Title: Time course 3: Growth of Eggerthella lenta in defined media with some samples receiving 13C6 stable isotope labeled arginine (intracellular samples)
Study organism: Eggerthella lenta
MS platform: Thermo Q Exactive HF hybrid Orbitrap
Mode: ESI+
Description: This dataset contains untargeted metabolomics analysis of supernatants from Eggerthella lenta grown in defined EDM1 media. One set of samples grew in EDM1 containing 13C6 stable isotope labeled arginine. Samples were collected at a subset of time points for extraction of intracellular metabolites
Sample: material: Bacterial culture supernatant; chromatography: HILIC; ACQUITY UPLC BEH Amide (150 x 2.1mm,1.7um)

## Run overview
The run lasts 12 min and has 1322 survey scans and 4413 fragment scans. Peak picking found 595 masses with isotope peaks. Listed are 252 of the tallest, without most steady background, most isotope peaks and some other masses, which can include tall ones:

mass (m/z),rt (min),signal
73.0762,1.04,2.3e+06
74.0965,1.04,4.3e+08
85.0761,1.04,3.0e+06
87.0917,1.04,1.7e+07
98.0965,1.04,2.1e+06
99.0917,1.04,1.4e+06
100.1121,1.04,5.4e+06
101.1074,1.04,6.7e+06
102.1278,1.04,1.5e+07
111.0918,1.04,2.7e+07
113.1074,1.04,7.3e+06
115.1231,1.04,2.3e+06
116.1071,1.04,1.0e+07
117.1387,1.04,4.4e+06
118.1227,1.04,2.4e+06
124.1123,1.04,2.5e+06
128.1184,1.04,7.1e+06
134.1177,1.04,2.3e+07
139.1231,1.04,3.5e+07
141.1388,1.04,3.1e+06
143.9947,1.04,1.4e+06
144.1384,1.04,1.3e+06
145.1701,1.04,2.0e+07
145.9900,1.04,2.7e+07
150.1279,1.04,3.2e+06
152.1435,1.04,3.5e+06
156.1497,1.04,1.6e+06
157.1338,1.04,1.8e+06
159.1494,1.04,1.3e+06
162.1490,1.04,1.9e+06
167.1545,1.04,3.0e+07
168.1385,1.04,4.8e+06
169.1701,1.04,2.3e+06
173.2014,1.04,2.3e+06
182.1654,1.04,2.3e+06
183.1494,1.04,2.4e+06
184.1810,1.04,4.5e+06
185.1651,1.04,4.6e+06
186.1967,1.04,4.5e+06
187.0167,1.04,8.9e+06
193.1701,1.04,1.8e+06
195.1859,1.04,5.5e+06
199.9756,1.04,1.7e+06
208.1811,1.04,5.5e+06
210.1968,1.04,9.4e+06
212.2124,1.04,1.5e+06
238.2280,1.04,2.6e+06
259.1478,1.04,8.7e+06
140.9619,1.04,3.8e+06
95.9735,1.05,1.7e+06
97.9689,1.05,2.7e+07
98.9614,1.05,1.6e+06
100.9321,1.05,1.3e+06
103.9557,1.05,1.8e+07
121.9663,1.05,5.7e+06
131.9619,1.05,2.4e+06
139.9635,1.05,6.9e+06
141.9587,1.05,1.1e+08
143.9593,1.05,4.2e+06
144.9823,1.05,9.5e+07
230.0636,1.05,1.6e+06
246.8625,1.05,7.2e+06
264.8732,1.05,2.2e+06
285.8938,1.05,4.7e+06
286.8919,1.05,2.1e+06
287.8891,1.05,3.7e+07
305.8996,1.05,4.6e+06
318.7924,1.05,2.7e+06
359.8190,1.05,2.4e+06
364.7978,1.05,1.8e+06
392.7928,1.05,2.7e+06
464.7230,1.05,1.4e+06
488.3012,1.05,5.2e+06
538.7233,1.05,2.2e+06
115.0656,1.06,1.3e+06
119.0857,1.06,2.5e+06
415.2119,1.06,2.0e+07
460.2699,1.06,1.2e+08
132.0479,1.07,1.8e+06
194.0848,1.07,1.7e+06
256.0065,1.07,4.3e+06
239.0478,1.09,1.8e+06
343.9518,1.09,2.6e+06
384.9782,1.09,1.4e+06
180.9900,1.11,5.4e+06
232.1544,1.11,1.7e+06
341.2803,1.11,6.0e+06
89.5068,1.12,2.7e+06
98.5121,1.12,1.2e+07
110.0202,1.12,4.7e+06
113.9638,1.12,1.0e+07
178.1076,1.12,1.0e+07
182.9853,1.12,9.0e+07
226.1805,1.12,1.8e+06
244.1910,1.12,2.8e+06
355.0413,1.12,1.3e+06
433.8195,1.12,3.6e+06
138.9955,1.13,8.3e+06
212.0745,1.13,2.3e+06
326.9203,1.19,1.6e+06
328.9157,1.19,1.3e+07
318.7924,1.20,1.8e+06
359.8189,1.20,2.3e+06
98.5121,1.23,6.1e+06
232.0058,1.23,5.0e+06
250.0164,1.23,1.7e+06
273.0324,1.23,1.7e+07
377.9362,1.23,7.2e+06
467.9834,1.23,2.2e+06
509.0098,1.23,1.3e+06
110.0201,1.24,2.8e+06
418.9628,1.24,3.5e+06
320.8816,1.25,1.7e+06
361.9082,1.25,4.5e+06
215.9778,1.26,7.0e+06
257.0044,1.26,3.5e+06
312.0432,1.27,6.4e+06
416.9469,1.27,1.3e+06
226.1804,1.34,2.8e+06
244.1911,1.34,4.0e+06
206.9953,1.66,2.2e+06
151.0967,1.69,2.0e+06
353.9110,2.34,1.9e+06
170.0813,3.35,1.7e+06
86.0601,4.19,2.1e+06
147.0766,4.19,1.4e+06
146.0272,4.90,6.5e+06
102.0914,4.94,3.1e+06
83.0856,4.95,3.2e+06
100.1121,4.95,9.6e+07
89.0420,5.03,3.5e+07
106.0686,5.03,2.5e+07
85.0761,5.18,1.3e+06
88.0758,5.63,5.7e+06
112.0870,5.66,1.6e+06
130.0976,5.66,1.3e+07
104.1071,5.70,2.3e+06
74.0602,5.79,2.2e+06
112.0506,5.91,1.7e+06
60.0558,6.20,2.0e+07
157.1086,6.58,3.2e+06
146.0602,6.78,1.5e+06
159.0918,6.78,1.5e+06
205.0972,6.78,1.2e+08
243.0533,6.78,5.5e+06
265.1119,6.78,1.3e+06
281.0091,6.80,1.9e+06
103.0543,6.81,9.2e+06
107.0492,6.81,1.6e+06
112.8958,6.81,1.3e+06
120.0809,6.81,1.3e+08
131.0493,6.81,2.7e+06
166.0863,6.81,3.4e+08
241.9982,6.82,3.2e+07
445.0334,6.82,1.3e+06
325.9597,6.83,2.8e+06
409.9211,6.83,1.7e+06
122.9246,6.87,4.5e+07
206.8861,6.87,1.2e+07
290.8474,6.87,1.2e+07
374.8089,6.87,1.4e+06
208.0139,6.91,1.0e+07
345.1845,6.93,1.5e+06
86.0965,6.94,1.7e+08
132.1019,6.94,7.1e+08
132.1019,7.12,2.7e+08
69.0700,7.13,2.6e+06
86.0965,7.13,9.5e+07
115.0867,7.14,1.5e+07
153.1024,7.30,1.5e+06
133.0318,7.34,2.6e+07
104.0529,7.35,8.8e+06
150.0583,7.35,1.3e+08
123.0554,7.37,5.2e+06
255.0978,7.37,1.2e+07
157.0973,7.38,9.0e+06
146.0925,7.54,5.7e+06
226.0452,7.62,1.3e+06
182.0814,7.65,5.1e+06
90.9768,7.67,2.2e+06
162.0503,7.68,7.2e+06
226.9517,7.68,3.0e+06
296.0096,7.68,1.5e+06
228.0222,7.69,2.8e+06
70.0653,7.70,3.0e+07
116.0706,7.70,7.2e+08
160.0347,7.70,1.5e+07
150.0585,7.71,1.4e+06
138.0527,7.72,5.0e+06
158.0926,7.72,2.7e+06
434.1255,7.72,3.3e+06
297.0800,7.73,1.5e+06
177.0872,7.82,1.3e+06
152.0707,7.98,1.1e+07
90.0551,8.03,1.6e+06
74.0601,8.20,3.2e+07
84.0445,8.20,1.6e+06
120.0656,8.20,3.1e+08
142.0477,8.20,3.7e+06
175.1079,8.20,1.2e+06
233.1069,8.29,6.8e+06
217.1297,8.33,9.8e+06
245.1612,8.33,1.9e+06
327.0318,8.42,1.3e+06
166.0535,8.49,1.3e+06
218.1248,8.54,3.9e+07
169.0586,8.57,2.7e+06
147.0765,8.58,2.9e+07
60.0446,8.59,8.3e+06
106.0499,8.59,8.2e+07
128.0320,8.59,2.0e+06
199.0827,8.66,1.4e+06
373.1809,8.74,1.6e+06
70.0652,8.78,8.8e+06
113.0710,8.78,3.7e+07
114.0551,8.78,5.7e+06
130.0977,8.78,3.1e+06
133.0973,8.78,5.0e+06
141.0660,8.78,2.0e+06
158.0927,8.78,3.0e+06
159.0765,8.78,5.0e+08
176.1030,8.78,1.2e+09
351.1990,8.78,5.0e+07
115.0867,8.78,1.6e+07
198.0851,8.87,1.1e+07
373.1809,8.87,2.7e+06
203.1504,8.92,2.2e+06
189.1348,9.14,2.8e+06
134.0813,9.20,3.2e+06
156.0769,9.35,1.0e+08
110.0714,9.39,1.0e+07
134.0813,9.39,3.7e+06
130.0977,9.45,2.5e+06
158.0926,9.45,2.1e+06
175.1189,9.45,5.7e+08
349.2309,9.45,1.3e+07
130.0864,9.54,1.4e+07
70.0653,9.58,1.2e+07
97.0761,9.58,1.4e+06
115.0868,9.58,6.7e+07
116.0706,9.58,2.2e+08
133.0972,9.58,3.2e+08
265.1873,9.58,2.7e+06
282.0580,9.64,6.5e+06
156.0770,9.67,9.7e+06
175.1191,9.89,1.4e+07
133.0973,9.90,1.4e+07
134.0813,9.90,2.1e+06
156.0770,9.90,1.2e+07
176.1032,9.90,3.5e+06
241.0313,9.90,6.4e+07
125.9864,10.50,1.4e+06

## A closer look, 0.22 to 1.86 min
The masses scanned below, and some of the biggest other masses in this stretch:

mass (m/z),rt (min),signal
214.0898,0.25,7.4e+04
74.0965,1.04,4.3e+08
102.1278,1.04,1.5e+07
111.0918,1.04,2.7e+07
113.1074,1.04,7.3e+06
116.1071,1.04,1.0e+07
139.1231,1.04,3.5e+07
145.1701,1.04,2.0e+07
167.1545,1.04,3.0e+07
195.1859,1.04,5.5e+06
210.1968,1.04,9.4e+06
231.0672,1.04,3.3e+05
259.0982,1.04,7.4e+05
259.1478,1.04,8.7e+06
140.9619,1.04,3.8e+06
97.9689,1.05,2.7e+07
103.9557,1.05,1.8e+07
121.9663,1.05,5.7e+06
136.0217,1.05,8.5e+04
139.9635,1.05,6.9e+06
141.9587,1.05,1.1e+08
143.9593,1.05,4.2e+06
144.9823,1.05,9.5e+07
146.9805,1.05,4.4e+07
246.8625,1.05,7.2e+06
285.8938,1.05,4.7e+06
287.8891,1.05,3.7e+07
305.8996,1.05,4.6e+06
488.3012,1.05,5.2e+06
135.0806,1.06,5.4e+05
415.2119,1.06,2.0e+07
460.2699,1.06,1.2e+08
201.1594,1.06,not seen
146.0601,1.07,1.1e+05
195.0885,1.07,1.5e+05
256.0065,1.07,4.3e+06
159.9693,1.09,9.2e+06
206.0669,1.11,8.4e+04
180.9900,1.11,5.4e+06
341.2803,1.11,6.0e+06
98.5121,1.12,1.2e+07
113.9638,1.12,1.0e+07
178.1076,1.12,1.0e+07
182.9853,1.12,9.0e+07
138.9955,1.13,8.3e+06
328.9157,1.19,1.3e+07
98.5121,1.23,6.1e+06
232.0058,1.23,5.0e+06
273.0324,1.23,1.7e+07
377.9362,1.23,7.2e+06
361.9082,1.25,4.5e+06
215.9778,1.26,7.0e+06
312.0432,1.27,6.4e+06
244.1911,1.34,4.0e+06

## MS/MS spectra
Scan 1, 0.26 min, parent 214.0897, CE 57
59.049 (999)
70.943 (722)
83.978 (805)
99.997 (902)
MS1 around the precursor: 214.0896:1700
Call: Best ion formula, uncertain: C10H16NO2S+.
Assigned peaks: m/z 59.049 C3H7O+

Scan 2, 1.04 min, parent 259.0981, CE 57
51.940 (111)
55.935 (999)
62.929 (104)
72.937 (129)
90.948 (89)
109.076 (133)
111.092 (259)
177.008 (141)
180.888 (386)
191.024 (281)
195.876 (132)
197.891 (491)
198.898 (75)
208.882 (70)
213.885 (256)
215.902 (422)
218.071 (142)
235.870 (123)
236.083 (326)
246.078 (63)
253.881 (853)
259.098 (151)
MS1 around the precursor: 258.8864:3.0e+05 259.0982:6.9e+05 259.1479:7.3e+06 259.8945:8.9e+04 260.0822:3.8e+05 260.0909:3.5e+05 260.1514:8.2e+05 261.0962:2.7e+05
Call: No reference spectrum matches. No confident formula. The spectrum may be mixed.

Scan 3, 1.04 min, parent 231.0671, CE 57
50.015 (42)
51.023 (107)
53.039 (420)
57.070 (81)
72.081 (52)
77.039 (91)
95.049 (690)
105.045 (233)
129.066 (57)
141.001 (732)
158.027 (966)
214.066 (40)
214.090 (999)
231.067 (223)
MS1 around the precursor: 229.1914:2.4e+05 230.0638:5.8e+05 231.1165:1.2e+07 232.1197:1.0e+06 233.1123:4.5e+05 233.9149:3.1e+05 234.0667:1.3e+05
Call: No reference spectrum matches. No confident formula. Fragments with one fitting formula: 105.045 C6H5N2+, 95.049 C6H7O+, 77.039 C6H5+, 57.070 C4H9+, 53.039 C4H5+, 51.023 C4H3+. The spectrum may be mixed.

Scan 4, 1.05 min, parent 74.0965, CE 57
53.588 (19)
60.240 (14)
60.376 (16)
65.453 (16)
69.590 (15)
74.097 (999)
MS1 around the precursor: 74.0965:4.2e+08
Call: The ion is C4H12N+. A better scan would help confirm this.

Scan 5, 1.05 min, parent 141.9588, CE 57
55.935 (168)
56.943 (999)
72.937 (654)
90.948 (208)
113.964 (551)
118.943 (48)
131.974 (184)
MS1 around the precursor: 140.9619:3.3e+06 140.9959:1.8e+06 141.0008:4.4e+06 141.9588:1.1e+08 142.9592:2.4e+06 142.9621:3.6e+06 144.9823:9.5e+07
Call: Likely inorganic or metal-containing ion.

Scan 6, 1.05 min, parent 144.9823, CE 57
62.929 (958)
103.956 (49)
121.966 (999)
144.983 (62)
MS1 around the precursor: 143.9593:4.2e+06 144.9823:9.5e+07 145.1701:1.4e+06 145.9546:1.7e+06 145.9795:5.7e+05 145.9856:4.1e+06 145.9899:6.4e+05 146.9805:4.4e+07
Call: Likely inorganic or metal-containing ion.

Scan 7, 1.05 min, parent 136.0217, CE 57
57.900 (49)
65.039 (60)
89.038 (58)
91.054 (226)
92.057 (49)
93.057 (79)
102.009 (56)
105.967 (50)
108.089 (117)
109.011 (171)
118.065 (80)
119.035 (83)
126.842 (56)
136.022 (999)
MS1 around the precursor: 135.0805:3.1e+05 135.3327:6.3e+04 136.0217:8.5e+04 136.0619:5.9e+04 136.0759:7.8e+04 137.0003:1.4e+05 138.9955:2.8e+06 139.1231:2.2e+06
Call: Best ion formula, uncertain: C7H6NS+. A better scan would help confirm this. The spectrum may be mixed.

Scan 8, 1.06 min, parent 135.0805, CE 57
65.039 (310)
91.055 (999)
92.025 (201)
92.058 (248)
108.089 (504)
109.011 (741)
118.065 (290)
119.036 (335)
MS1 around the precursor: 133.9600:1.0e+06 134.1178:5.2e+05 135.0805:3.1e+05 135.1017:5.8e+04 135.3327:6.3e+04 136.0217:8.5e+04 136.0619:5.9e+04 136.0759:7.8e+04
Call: C9H11O+; most likely C9H10O as [M+H]+. No structure assigned. Much of the strong signal is not assigned to this ion.

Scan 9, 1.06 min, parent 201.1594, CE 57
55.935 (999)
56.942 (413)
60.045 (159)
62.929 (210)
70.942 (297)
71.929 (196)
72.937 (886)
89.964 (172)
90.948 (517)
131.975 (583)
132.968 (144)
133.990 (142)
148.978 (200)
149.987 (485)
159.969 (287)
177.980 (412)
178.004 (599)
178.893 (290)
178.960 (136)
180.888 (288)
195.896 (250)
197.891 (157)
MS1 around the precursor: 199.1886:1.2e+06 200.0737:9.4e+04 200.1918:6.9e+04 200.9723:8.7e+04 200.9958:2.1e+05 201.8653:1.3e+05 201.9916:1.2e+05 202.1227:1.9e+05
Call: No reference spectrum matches. No confident formula. Fragments with one fitting formula: 60.045 C2H6NO+.

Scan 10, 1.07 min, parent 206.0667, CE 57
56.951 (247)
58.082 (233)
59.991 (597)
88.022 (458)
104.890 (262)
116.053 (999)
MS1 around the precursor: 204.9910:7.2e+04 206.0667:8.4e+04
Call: Best ion formula, uncertain: C8H16NOS2+.
Candidates for C8H15NOS2 [M+H]+, with the chance of each: 2-oxopropyl N,N-diethylcarbamodithioate, CCN(CC)C(=S)SCC(C)=O (0.11); oxiran-2-ylmethyl N,N-diethylcarbamodithioate, CCN(CC)C(=S)SCC1CO1 (0.08); other (0.81)
Assigned peaks: m/z 116.053 C5H10NS+ loss of C3H6OS; m/z 88.022 C3H6NS+; m/z 59.991 CH2NS+

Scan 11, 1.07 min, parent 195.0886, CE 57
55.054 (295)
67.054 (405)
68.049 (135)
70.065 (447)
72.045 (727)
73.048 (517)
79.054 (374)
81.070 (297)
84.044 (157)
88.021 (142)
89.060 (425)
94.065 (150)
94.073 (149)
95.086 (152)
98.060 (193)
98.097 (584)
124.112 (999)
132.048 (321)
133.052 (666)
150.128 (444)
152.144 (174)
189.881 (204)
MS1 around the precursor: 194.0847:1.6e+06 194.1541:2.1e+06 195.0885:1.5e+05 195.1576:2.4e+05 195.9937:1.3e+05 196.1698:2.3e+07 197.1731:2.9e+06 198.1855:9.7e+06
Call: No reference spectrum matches. No confident formula. Fragments with one fitting formula: 124.112 C8H14N+, 98.097 C6H12N+, 98.060 C5H8NO+, 94.065 C6H8N+, 89.060 C4H9O2+, 84.044 C4H6NO+, 79.054 C6H7+, 72.045 C3H6NO+, 70.065 C4H8N+, 68.049 C4H6N+, 67.054 C5H7+, 55.054 C4H7+. Often a marker: 89.060 (polyethylene glycol unit), 84.044 (glutamate or glutamine fragment), 70.065 (proline immonium); isomers are possible. The spectrum may be mixed.

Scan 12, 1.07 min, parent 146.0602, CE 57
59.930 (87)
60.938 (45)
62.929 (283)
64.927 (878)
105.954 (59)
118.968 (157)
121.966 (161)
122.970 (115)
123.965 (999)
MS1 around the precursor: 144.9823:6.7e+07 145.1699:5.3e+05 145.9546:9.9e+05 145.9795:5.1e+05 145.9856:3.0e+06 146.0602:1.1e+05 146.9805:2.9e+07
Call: Likely inorganic or metal-containing ion. The spectrum may be mixed.

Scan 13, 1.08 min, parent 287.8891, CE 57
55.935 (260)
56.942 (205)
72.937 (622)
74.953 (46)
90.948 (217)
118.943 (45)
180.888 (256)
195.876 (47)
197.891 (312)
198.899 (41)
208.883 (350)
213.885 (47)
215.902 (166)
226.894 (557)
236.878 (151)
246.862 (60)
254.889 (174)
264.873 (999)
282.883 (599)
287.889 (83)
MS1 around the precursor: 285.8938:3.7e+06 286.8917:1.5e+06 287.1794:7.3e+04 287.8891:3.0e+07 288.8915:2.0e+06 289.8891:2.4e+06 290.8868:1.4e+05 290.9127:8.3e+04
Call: Likely inorganic or metal-containing ion.

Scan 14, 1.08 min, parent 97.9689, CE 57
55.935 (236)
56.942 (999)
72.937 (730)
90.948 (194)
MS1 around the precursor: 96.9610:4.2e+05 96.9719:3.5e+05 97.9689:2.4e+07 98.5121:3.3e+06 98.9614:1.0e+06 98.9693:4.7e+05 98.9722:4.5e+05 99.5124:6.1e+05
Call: Likely inorganic or metal-containing ion.

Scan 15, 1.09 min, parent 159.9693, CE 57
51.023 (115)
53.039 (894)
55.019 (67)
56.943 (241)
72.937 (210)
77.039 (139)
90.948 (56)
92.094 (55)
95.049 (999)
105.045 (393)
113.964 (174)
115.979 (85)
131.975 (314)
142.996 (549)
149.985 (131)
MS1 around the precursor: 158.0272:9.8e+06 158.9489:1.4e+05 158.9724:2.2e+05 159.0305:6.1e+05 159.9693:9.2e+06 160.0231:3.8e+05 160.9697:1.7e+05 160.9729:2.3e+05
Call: Likely iron adduct ion: FeC3H6NO3+. A better scan would help confirm this.

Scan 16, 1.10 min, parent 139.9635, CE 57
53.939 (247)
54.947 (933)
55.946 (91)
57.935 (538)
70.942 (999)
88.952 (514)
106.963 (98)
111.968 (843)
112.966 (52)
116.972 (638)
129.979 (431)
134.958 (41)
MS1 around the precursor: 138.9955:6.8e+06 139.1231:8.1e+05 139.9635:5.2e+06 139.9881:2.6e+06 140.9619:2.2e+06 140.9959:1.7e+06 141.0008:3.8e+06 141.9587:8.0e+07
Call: Likely inorganic or metal-containing ion.

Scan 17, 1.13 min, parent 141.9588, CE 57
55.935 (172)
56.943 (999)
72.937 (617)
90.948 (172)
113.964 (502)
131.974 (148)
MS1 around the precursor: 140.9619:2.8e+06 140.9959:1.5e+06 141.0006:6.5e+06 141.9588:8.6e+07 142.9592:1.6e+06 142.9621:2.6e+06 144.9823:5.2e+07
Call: Likely inorganic or metal-containing ion.

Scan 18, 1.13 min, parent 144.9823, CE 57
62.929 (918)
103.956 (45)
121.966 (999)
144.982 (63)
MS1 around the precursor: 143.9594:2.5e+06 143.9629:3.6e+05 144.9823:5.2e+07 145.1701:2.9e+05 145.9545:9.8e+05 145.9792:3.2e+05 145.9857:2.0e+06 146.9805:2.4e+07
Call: Likely inorganic or metal-containing ion.

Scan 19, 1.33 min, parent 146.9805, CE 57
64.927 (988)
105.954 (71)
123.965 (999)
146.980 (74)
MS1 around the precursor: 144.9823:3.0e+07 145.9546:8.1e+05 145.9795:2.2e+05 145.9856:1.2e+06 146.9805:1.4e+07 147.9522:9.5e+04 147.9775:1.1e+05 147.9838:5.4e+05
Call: Likely inorganic or metal-containing ion.

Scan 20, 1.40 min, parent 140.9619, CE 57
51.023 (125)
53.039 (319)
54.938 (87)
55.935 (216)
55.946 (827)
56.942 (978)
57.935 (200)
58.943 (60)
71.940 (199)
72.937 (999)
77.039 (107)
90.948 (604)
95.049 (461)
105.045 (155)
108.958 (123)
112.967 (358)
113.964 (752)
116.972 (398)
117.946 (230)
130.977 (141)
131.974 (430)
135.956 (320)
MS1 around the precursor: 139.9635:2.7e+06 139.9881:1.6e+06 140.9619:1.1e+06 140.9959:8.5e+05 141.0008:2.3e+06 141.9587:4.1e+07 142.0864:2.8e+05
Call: Likely inorganic or metal-containing ion. The spectrum may be mixed.

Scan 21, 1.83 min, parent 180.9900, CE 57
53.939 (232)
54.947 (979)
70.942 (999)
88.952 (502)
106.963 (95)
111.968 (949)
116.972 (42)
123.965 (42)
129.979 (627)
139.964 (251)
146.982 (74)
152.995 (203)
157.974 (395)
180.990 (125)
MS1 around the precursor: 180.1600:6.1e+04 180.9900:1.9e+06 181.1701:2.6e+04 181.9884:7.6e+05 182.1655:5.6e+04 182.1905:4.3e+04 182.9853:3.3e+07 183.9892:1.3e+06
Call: Likely inorganic or metal-containing ion.

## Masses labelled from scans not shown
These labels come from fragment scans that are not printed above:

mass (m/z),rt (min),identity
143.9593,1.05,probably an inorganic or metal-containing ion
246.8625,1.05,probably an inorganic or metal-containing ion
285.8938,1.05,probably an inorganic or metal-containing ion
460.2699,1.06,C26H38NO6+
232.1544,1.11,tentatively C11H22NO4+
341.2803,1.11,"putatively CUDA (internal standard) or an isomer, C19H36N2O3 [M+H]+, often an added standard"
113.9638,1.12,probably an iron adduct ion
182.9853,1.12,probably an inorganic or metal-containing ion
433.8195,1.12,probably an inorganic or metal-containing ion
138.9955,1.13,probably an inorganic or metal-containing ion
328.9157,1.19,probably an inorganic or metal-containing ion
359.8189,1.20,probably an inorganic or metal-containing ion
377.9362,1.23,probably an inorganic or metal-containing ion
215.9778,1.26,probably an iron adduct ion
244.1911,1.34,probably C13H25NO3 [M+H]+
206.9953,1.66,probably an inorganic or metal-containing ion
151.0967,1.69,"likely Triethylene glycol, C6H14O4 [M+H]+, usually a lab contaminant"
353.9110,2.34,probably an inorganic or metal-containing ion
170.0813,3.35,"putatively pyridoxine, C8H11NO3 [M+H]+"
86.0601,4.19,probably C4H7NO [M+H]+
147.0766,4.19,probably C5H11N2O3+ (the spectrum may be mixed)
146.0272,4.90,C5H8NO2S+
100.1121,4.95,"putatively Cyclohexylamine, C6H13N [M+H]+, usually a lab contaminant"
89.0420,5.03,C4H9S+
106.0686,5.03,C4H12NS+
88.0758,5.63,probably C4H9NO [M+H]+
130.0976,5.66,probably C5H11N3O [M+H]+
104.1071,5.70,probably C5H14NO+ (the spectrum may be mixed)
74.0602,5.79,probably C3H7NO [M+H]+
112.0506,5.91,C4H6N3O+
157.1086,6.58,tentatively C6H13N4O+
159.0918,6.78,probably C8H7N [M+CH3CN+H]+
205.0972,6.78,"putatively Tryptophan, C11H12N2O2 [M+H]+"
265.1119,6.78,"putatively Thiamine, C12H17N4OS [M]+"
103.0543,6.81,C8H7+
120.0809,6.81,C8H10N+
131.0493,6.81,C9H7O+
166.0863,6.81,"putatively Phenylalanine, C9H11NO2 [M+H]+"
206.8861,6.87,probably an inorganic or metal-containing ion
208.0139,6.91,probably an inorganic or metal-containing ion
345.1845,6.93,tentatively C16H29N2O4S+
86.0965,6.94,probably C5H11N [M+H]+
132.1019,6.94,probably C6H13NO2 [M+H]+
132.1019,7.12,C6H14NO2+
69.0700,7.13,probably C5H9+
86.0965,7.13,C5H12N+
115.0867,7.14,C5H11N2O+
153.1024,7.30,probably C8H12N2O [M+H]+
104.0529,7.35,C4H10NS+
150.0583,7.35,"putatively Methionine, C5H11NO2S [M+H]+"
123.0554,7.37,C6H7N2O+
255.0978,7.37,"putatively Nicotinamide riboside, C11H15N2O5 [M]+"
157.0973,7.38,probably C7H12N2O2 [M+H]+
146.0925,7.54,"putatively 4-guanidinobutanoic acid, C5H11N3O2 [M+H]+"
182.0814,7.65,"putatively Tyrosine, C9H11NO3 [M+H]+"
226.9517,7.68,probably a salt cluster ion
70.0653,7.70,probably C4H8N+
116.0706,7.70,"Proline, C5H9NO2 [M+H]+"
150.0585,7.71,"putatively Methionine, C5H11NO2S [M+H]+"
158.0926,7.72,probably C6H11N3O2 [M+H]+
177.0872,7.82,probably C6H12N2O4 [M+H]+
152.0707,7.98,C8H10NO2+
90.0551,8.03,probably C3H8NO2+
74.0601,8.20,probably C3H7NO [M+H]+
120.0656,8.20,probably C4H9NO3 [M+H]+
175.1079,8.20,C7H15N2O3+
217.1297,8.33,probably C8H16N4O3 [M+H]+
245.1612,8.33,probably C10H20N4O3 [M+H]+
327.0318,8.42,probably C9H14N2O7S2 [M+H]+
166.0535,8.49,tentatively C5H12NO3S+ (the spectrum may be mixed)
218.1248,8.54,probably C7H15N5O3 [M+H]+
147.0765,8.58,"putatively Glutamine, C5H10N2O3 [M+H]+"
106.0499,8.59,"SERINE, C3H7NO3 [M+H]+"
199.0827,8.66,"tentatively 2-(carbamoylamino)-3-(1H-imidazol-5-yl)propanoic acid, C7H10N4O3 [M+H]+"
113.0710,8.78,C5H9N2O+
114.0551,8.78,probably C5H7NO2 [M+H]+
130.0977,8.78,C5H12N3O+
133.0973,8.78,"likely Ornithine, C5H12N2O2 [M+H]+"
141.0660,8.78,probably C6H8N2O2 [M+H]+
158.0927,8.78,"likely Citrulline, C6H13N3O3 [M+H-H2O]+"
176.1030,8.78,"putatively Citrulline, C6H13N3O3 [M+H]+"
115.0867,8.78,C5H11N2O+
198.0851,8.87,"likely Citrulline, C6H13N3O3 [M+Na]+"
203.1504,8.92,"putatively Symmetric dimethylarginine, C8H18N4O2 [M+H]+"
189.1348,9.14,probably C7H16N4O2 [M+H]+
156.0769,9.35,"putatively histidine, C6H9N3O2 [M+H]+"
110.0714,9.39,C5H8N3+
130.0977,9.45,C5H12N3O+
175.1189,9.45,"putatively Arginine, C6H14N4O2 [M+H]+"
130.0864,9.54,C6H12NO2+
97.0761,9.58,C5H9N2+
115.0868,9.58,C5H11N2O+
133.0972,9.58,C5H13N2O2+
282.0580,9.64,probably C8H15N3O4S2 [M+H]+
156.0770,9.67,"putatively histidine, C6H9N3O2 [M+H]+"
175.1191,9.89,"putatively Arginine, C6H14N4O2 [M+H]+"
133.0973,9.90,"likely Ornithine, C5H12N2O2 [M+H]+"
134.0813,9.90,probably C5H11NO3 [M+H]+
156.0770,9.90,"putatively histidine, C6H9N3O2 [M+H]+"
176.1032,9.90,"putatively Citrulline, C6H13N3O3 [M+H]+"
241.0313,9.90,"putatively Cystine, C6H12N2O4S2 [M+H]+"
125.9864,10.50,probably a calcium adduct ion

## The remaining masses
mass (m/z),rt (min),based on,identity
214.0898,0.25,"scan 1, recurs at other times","tentatively C10H16NO2S+ (perhaps background, or a peak's tail)"
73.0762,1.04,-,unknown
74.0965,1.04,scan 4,probably C4H12N+
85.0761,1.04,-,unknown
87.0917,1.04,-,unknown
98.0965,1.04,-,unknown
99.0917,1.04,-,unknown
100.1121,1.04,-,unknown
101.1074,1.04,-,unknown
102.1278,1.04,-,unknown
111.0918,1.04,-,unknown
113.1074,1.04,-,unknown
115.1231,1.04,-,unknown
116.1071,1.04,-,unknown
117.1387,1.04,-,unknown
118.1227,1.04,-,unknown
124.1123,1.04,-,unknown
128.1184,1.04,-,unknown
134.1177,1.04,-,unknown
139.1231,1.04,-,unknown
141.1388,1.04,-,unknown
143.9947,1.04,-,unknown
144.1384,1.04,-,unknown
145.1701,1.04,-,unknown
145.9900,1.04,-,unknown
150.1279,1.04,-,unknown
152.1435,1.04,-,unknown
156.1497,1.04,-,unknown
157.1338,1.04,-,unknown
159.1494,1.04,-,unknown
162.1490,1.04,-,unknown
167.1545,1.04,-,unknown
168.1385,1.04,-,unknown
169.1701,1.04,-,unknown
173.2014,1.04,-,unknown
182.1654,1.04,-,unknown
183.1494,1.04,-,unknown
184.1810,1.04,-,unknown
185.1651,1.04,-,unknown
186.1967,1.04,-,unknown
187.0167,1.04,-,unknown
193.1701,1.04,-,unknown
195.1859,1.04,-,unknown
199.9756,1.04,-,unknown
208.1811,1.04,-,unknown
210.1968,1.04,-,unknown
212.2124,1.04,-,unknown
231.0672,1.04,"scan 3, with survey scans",probably an isotope peak of 230.0636
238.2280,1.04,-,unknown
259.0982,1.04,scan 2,unknown
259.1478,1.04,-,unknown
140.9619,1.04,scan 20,probably an inorganic or metal-containing ion
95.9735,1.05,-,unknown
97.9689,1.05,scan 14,probably an inorganic or metal-containing ion
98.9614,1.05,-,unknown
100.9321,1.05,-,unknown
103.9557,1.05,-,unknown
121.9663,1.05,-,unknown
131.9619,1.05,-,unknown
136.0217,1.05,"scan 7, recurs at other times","tentatively C7H6NS+ (the spectrum may be mixed) (perhaps background, or a peak's tail)"
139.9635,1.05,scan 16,probably an inorganic or metal-containing ion
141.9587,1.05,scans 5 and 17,probably an inorganic or metal-containing ion
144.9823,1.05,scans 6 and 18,probably an inorganic or metal-containing ion
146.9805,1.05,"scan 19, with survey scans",probably an isotope peak of 144.9823
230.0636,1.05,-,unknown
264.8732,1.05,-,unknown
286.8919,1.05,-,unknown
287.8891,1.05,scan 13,probably an inorganic or metal-containing ion
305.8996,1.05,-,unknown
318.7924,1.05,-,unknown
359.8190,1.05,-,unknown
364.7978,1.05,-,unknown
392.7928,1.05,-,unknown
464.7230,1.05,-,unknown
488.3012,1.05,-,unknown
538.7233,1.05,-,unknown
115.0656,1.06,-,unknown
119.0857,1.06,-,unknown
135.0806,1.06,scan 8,probably C9H10O [M+H]+ (the spectrum may be mixed)
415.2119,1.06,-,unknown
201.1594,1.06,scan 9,unknown
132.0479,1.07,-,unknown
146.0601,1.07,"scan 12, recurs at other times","probably an inorganic or metal-containing ion (perhaps background, or a peak's tail)"
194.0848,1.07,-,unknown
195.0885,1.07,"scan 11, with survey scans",probably an isotope peak of 194.0848
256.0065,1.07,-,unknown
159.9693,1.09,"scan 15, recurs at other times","probably an iron adduct ion (perhaps background, or a peak's tail)"
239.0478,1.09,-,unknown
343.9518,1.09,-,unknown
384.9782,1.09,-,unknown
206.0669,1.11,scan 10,tentatively C8H16NOS2+
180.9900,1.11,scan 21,probably an inorganic or metal-containing ion
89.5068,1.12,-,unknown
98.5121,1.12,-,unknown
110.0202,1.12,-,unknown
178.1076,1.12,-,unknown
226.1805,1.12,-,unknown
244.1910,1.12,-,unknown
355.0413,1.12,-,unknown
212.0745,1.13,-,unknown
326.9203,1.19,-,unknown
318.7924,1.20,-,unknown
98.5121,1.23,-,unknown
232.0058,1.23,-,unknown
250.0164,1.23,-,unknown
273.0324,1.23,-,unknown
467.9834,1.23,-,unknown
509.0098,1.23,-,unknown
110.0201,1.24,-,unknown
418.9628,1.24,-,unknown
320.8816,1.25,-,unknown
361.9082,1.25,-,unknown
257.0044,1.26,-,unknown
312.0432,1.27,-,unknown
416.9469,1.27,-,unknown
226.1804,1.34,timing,probably [M+H-H2O]+ of the molecule that gives 244.1911 (C13H25NO3)
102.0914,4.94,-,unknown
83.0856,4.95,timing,"probably [M+H-NH3]+ of the molecule that gives 100.1121 (putatively Cyclohexylamine), usually a lab contaminant"
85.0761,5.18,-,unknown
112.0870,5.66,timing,probably [M+H-H2O]+ of the molecule that gives 130.0976 (C5H11N3O)
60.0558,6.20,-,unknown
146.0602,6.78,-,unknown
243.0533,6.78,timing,probably [M+K]+ of the molecule that gives 205.0972 (putatively Tryptophan)
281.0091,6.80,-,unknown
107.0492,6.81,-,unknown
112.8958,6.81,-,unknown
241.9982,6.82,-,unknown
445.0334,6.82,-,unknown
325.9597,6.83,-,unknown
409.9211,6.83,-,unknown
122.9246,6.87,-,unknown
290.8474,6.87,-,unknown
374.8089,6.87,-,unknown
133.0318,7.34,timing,probably [M+H-NH3]+ of the molecule that gives 150.0583 (putatively Methionine)
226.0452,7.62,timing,probably [M+2Na-H]+ of the molecule that gives 182.0814 (putatively Tyrosine)
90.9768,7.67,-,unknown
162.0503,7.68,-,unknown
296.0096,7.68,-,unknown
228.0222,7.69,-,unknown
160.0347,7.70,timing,probably [M+2Na-H]+ of the molecule that gives 116.0706 (Proline)
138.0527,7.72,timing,probably [M+Na]+ of the molecule that gives 116.0706 (Proline)
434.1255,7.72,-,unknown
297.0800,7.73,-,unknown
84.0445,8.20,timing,probably [M+H-2H2O]+ of the molecule that gives 120.0656 (C4H9NO3)
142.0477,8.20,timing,probably [M+Na]+ of the molecule that gives 120.0656 (C4H9NO3)
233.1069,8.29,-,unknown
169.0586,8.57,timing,probably [M+Na]+ of the molecule that gives 147.0765 (putatively Glutamine)
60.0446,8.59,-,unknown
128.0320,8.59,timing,probably [M+Na]+ of the molecule that gives 106.0499 (SERINE)
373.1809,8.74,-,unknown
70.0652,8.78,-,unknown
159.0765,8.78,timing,probably [M+H-NH3]+ of the molecule that gives 176.1030 (putatively Citrulline)
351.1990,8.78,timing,probably [2M+H]+ of the molecule that gives 176.1030 (putatively Citrulline)
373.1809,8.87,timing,probably [2M+Na]+ of the molecule that gives 198.0851 (likely Citrulline)
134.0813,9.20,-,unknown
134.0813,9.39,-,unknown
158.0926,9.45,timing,probably [M+H-NH3]+ of the molecule that gives 175.1189 (putatively Arginine)
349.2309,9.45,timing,probably [2M+H]+ of the molecule that gives 175.1189 (putatively Arginine)
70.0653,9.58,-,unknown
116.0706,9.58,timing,probably [M+H-NH3]+ of the molecule that gives 133.0972 (C5H12N2O2)
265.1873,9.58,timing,probably [2M+H]+ of the molecule that gives 133.0972 (C5H12N2O2)

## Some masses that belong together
- At 1.34 min, 2 masses probably come from one molecule, C13H25NO3: 244.1911 [M+H]+ and 226.1804 [M+H-H2O]+.
- At 4.95 min, 2 masses probably come from one molecule, putatively Cyclohexylamine (C6H13N), usually a lab contaminant: 100.1121 [M+H]+ and 83.0856 [M+H-NH3]+.
- At 5.66 min, 2 masses probably come from one molecule, C5H11N3O: 130.0976 [M+H]+ and 112.0870 [M+H-H2O]+.
- At 6.78 min, 2 masses probably come from one molecule, putatively Tryptophan (C11H12N2O2): 205.0972 [M+H]+ and 243.0533 [M+K]+.
- At 7.35 min, 2 masses probably come from one molecule, putatively Methionine (C5H11NO2S): 150.0583 [M+H]+ and 133.0318 [M+H-NH3]+.
- At 7.65 min, 2 masses probably come from one molecule, putatively Tyrosine (C9H11NO3): 182.0814 [M+H]+ and 226.0452 [M+2Na-H]+.
- At 7.70 min, 3 masses probably come from one molecule, Proline (C5H9NO2): 116.0706 [M+H]+, 138.0527 [M+Na]+ and 160.0347 [M+2Na-H]+.
- At 8.20 min, 3 masses probably come from one molecule, C4H9NO3: 120.0656 [M+H]+, 142.0477 [M+Na]+ and 84.0445 [M+H-2H2O]+.
- At 8.58 min, 2 masses probably come from one molecule, putatively Glutamine (C5H10N2O3): 147.0765 [M+H]+ and 169.0586 [M+Na]+.
- At 8.59 min, 2 masses probably come from one molecule, SERINE (C3H7NO3): 106.0499 [M+H]+ and 128.0320 [M+Na]+.
- At 8.78 min, 3 masses probably come from one molecule, putatively Citrulline (C6H13N3O3): 176.1030 [M+H]+, 351.1990 [2M+H]+ and 159.0765 [M+H-NH3]+.
- At 8.87 min, 2 masses probably come from one molecule, likely Citrulline (C6H13N3O3): 198.0851 [M+Na]+ and 373.1809 [2M+Na]+.
- At 9.45 min, 3 masses probably come from one molecule, putatively Arginine (C6H14N4O2): 175.1189 [M+H]+, 349.2309 [2M+H]+ and 158.0926 [M+H-NH3]+.
- At 9.58 min, 3 masses probably come from one molecule, C5H12N2O2: 133.0972 [M+H]+, 265.1873 [2M+H]+ and 116.0706 [M+H-NH3]+.